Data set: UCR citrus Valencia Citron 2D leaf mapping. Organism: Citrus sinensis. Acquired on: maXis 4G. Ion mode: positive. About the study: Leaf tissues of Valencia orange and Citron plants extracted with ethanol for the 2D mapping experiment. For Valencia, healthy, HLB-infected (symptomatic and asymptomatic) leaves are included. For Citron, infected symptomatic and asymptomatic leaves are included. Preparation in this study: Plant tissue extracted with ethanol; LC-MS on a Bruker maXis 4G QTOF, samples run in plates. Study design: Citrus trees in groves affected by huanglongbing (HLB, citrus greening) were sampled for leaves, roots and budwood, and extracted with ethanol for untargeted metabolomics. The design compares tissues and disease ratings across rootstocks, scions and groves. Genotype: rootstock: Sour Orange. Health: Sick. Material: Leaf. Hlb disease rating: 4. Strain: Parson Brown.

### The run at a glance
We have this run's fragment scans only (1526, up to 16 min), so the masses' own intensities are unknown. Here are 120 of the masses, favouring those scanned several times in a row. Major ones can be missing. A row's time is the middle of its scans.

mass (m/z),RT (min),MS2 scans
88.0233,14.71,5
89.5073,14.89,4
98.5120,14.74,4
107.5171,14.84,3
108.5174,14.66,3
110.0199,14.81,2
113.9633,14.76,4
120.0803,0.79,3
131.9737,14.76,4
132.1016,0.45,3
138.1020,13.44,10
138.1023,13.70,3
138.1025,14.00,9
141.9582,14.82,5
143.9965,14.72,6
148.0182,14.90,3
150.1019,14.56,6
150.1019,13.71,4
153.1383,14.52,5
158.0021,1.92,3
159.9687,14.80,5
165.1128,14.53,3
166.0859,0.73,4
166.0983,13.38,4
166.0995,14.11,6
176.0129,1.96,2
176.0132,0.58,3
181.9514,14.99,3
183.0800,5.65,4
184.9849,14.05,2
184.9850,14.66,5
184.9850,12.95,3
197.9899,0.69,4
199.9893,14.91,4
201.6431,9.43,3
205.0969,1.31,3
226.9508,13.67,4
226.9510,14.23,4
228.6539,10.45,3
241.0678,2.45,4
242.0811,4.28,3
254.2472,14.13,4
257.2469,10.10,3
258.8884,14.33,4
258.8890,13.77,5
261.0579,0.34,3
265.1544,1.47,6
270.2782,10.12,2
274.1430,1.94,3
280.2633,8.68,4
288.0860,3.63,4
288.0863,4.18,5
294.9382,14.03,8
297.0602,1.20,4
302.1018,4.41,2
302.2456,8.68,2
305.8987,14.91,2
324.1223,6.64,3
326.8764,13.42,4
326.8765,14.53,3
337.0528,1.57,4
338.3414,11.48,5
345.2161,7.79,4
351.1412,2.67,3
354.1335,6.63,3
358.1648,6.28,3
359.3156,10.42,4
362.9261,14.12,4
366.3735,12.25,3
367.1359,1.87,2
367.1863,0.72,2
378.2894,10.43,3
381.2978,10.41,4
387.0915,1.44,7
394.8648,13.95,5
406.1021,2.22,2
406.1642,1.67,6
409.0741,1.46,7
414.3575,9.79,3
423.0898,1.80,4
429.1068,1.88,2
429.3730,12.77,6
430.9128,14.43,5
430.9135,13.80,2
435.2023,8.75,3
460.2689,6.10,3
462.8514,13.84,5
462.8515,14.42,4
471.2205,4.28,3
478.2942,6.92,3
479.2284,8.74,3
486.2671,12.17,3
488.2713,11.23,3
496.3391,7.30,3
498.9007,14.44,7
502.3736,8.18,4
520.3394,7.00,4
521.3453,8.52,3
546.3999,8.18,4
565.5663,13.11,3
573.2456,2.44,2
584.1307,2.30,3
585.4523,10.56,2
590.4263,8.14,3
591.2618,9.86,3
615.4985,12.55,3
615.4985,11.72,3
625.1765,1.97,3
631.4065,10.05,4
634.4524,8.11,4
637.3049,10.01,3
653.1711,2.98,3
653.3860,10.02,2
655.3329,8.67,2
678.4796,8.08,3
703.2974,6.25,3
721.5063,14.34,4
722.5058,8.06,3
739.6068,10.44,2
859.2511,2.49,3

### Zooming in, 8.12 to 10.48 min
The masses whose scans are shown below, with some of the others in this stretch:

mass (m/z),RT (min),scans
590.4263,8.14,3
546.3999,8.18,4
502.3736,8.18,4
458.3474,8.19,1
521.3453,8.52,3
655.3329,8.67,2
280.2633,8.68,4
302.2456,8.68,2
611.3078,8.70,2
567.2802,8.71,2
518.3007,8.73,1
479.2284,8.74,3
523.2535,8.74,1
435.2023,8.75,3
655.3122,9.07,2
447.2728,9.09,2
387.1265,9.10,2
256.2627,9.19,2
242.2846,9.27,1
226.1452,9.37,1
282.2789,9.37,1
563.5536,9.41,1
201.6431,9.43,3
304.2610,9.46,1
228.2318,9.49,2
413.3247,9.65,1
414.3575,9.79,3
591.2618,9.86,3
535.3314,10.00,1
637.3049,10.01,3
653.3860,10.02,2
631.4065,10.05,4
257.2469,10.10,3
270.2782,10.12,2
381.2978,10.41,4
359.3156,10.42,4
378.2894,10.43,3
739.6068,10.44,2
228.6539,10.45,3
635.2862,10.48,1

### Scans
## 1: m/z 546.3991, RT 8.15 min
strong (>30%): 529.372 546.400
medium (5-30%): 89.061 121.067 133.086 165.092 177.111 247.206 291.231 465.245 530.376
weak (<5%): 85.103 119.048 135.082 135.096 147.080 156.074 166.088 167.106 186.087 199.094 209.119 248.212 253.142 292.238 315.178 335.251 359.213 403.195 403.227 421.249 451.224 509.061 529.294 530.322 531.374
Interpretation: Likely formula C29H52O8 ([M+NH4]+, ion C29H56NO8+).
Chance of each structure for C29H52O8 [M+NH4]+:
  CCCCCCC(C)(C)c1ccc(OCCOCCOCCOCCOCCOCCOCCO)cc1, p=21%
  CCCCCCCCCc1ccc(OCCOCCOCCOCCOCCOCCOCCO)cc1, p=12%
  other, p=67%
Peak formulas, by exact mass:
  85.103 C6H13+
  147.080 C10H11O+
  167.106 C10H15O2+
  247.206 C17H27O+
  253.142 C14H21O4+
  291.231 C19H31O2+
  315.178 C16H27O6+
  529.372 C29H53O8+ (loss of NH3)
  546.400 C29H56NO8+ precursor

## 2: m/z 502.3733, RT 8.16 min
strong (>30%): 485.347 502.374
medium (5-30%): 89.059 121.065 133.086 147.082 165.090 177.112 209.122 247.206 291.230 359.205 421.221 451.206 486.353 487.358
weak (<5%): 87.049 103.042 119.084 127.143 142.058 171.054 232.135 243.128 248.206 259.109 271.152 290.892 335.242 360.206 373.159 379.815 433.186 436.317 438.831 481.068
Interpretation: Likely formula C27H48O7 ([M+NH4]+, ion C27H52NO7+).
Chance of each structure for C27H48O7 [M+NH4]+:
  CCCCCCCCCc1ccc(OCCOCCOCCOCCOCCOCCO)cc1, p=33%
  CCCCCCCCCc1ccccc1OCCOCCOCCOCCOCCOCCO, p=12%
  CCCCCCC(C)(C)c1ccc(OCCOCCOCCOCCOCCOCCO)cc1, p=9%
  other, p=46%
Peak formulas, by exact mass:
  121.065 C8H9O+
  165.090 C10H13O2+
  247.206 C17H27O+
  335.242 C17H35O6+ (loss of C10H17NO)
  359.205 C18H31O7+ (loss of C9H21N)
  485.347 C27H49O7+ (loss of NH3)
  502.374 C27H52NO7+ precursor

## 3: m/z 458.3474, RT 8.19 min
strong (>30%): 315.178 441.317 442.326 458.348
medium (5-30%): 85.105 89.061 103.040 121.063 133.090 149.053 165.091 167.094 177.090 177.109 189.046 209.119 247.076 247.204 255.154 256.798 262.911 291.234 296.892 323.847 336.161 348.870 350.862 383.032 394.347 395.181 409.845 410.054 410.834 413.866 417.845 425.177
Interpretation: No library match. Candidate ion formulas, none certain: C25H48NO6+, score 0.30. Small ions: 89.061 C4H9O2+.

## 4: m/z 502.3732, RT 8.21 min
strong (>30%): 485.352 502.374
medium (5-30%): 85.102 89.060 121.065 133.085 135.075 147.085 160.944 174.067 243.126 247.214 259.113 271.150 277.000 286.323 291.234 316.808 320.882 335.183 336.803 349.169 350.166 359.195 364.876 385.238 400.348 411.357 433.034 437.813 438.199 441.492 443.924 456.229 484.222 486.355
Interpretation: Ion formula probably C27H52NO7+. A better scan would help confirm this.

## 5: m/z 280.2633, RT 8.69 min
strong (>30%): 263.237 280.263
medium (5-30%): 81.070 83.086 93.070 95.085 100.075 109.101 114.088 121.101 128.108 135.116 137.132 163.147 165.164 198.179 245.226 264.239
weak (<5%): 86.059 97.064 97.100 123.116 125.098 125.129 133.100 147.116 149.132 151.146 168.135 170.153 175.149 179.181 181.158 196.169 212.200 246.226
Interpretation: Composition C18H34NO+; not identified further.
Peak formulas, by exact mass:
  81.070 C6H9+ (loss of C12H25NO)
  83.086 C6H11+ (loss of C12H23NO)
  86.059 C4H8NO+ (loss of C14H26)
  93.070 C7H9+ (loss of C11H25NO)
  95.085 C7H11+ (loss of C11H23NO)
  97.064 C6H9O+ (loss of C12H25N)
  97.100 C7H13+ (loss of C11H21NO)
  100.075 C5H10NO+ (loss of C13H24)
  109.101 C8H13+ (loss of C10H21NO)
  121.101 C9H13+ (loss of C9H21NO)
  123.116 C9H15+ (loss of C9H19NO)
  133.100 C10H13+
  135.116 C10H15+ (loss of C8H19NO)
  137.132 C10H17+ (loss of C8H17NO)
  147.116 C11H15+
  149.132 C11H17+ (loss of C7H17NO)
  163.147 C12H19+ (loss of C6H15NO)
  165.164 C12H21+ (loss of C6H13NO)
  170.153 C10H20NO+ (loss of C8H14)
  181.158 C12H21O+ (loss of C6H13N)
  196.169 C12H22NO+ (loss of C6H12)
  212.200 C13H26NO+ (loss of C5H8)
  245.226 C18H29+ (loss of H2O + NH3)
  263.237 C18H31O+ (loss of NH3)
  280.263 C18H34NO+ precursor

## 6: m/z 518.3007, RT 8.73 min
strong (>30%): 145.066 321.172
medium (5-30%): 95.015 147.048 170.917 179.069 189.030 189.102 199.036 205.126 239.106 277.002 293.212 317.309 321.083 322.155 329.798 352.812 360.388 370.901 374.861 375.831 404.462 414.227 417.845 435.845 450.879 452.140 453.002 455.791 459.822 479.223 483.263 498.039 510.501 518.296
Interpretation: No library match. No confident formula. Losses from the precursor: H2O + NH3 to 483.263.

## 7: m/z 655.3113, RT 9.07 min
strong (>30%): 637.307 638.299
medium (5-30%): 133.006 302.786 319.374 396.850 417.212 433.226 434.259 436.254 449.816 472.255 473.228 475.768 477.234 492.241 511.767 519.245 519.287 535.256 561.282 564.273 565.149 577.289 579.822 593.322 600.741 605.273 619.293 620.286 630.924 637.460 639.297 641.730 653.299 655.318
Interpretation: Ion formula probably C37H43N4O7+.
Peak formulas, by exact mass:
  417.212 C21H29N4O5+
  434.259 C30H32N3+
  519.245 C30H35N2O6+ (loss of C7H8N2O)
  577.289 C33H41N2O7+ (loss of C4H2N2)
  605.273 C36H37N4O5+
  619.293 C37H39N4O5+ (loss of 2 H2O)
  637.307 C37H41N4O6+ (loss of H2O)
  655.318 C37H43N4O7+ precursor

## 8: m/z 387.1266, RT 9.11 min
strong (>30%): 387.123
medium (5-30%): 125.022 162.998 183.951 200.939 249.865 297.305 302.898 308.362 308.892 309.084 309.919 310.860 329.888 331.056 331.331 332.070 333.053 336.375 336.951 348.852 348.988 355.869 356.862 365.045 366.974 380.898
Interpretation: Ion formula probably C22H19N4OS+. A better scan would help confirm this.

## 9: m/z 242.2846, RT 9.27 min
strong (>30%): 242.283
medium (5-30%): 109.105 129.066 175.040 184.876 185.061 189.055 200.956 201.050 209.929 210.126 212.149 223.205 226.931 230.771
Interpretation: Ion formula probably C16H36N+. Much of the strong signal is not assigned to this ion.

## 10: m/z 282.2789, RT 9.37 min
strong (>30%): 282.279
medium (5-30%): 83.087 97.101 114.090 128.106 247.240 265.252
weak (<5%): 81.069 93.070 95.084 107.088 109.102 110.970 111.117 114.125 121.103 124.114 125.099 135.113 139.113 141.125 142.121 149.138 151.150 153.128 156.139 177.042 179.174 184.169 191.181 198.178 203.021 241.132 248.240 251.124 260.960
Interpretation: Composition C18H36NO+; not identified further. Possibly formed in the source.
Peak formulas, by exact mass:
  81.069 C6H9+
  83.087 C6H11+ (loss of C12H25NO)
  93.070 C7H9+
  95.084 C7H11+ (loss of C11H25NO)
  97.101 C7H13+ (loss of C11H23NO)
  109.102 C8H13+ (loss of C10H23NO)
  111.117 C8H15+ (loss of C10H21NO)
  114.090 C6H12NO+ (loss of C12H24)
  128.106 C7H14NO+ (loss of C11H22)
  153.128 C10H17O+ (loss of C8H19N)
  156.139 C9H18NO+ (loss of C9H18)
  184.169 C11H22NO+ (loss of C7H14)
  247.240 C18H31+ (loss of H2O + NH3)
  265.252 C18H33O+ (loss of NH3)
  282.279 C18H36NO+ precursor

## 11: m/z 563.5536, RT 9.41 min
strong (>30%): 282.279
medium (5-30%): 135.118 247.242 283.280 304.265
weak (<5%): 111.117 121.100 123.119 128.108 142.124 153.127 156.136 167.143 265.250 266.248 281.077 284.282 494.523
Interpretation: Composition C36H71N2O2+; not identified further.
Peak formulas, by exact mass:
  135.118 C10H15+
  247.242 C18H31+
  282.279 C18H36NO+
  304.265 C20H34NO+

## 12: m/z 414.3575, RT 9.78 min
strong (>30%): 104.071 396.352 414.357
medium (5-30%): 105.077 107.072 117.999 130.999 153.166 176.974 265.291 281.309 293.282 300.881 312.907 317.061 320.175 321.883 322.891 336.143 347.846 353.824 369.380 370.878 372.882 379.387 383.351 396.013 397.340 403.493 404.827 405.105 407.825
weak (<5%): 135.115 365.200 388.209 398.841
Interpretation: Composition C24H48NO4+; not identified further.
Peak formulas, by exact mass:
  104.071 C4H10NO2+
  135.115 C10H15+
  265.291 C19H37+ (loss of C5H11NO4)
  293.282 C20H37O+ (loss of C4H11NO3)
  414.357 C24H48NO4+ precursor

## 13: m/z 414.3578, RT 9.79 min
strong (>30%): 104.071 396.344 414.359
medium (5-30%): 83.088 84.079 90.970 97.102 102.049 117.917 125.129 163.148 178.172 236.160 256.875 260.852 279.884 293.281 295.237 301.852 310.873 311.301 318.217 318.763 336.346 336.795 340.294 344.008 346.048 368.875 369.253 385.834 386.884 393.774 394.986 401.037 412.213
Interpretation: Composition C24H48NO4+; not identified further.
Peak formulas, by exact mass:
  97.102 C7H13+
  104.071 C4H10NO2+
  163.148 C12H19+
  293.281 C20H37O+ (loss of C4H11NO3)
  396.344 C24H46NO3+ (loss of H2O)
  414.359 C24H48NO4+ precursor

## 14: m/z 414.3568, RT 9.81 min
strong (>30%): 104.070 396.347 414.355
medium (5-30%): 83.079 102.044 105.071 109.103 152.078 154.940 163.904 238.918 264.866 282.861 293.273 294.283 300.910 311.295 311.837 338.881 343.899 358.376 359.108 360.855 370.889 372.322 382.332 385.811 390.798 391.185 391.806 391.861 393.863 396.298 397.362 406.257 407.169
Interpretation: Composition C24H48NO4+; not identified further.
Peak formulas, by exact mass:
  104.070 C4H10NO2+
  311.295 C20H39O2+ (loss of C4H9NO2)
  382.332 C23H44NO3+ (loss of CH4O)
  396.347 C24H46NO3+ (loss of H2O)
  414.355 C24H48NO4+ precursor

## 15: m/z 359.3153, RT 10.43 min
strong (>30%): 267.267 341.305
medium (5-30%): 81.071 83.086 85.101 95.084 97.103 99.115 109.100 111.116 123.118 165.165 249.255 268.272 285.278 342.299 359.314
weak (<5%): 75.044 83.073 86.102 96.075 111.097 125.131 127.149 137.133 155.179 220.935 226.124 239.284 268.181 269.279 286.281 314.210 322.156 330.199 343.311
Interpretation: Composition C21H43O4+; not identified further.
Peak formulas, by exact mass:
  81.071 C6H9+
  83.086 C6H11+
  85.101 C6H13+
  109.100 C8H13+
  111.116 C8H15+
  123.118 C9H15+
  127.149 C9H19+
  137.133 C10H17+
  165.165 C12H21+
  249.255 C18H33+
  267.267 C18H35O+ (loss of C3H8O3)
  285.278 C18H37O2+ (loss of C3H6O2)
  341.305 C21H41O3+ (loss of H2O)
  359.314 C21H43O4+ precursor

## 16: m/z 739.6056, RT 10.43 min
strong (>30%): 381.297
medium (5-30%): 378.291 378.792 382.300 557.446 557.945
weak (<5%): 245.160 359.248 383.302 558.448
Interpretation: Composition C42H84NaO8+; not identified further.

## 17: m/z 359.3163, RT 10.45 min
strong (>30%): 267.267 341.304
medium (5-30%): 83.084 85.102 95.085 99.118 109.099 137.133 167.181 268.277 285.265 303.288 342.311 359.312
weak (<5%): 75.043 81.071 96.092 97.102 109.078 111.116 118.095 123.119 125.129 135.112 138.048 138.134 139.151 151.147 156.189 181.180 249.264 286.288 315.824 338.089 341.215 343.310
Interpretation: Composition C21H43O4+; not identified further.
Peak formulas, by exact mass:
  75.043 C3H7O2+
  81.071 C6H9+
  83.084 C6H11+
  85.102 C6H13+
  95.085 C7H11+
  97.102 C7H13+
  99.118 C7H15+
  137.133 C10H17+
  151.147 C11H19+
  267.267 C18H35O+ (loss of C3H8O3)
  303.288 C18H39O3+ (loss of C3H4O)
  341.304 C21H41O3+ (loss of H2O)
  359.312 C21H43O4+ precursor

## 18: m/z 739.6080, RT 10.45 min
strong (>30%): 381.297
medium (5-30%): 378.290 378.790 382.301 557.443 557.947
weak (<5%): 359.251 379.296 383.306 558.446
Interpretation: Composition C42H84NaO8+; not identified further.

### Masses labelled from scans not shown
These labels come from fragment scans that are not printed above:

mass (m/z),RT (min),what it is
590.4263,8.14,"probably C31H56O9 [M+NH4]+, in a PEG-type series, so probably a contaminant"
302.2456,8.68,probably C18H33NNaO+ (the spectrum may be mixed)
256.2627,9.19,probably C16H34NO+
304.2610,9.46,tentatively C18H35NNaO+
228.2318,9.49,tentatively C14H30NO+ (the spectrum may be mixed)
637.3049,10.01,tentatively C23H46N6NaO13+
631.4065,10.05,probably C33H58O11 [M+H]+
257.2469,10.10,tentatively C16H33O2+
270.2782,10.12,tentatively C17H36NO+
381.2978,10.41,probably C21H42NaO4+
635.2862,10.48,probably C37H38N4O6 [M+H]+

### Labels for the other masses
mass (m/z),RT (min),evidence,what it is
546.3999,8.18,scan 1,"probably C29H52O8 [M+NH4]+, in a PEG-type series, so probably a contaminant"
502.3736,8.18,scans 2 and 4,"probably C27H48O7 [M+NH4]+, in a PEG-type series, so probably a contaminant"
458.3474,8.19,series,"probably an ethoxylated polymer, one of a series with steps of C2H4O"
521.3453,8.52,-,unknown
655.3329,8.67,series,"probably an ethoxylated polymer, one of a series with steps of C2H4O"
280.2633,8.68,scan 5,C18H34NO+
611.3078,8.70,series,"probably an ethoxylated polymer, one of a series with steps of C2H4O"
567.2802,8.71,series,"probably an ethoxylated polymer, one of a series with steps of C2H4O"
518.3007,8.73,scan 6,unknown
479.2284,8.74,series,"probably an ethoxylated polymer, one of a series with steps of C2H4O"
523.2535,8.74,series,"probably an ethoxylated polymer, one of a series with steps of C2H4O"
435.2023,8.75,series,"probably an ethoxylated polymer, one of a series with steps of C2H4O"
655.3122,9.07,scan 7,tentatively C37H43N4O7+
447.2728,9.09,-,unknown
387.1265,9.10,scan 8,tentatively C22H19N4OS+
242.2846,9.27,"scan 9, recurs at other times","tentatively C16H36N+ (the spectrum may be mixed) (perhaps background, or a peak's tail)"
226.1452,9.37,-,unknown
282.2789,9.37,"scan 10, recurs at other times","C18H36NO+ (perhaps background, or a peak's tail)"
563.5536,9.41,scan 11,C36H71N2O2+
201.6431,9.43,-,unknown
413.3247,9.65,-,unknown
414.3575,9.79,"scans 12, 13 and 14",C24H48NO4+
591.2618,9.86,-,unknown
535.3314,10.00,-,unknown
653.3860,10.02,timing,probably [M+Na]+ of the molecule that gives 631.4065 (C33H58O11)
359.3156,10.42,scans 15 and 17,C21H43O4+
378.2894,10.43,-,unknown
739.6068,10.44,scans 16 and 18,C42H84NaO8+
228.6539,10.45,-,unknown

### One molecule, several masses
- At 10.05 min, 2 masses probably come from one molecule, C33H58O11: 631.4065 [M+H]+ and 653.3860 [M+Na]+.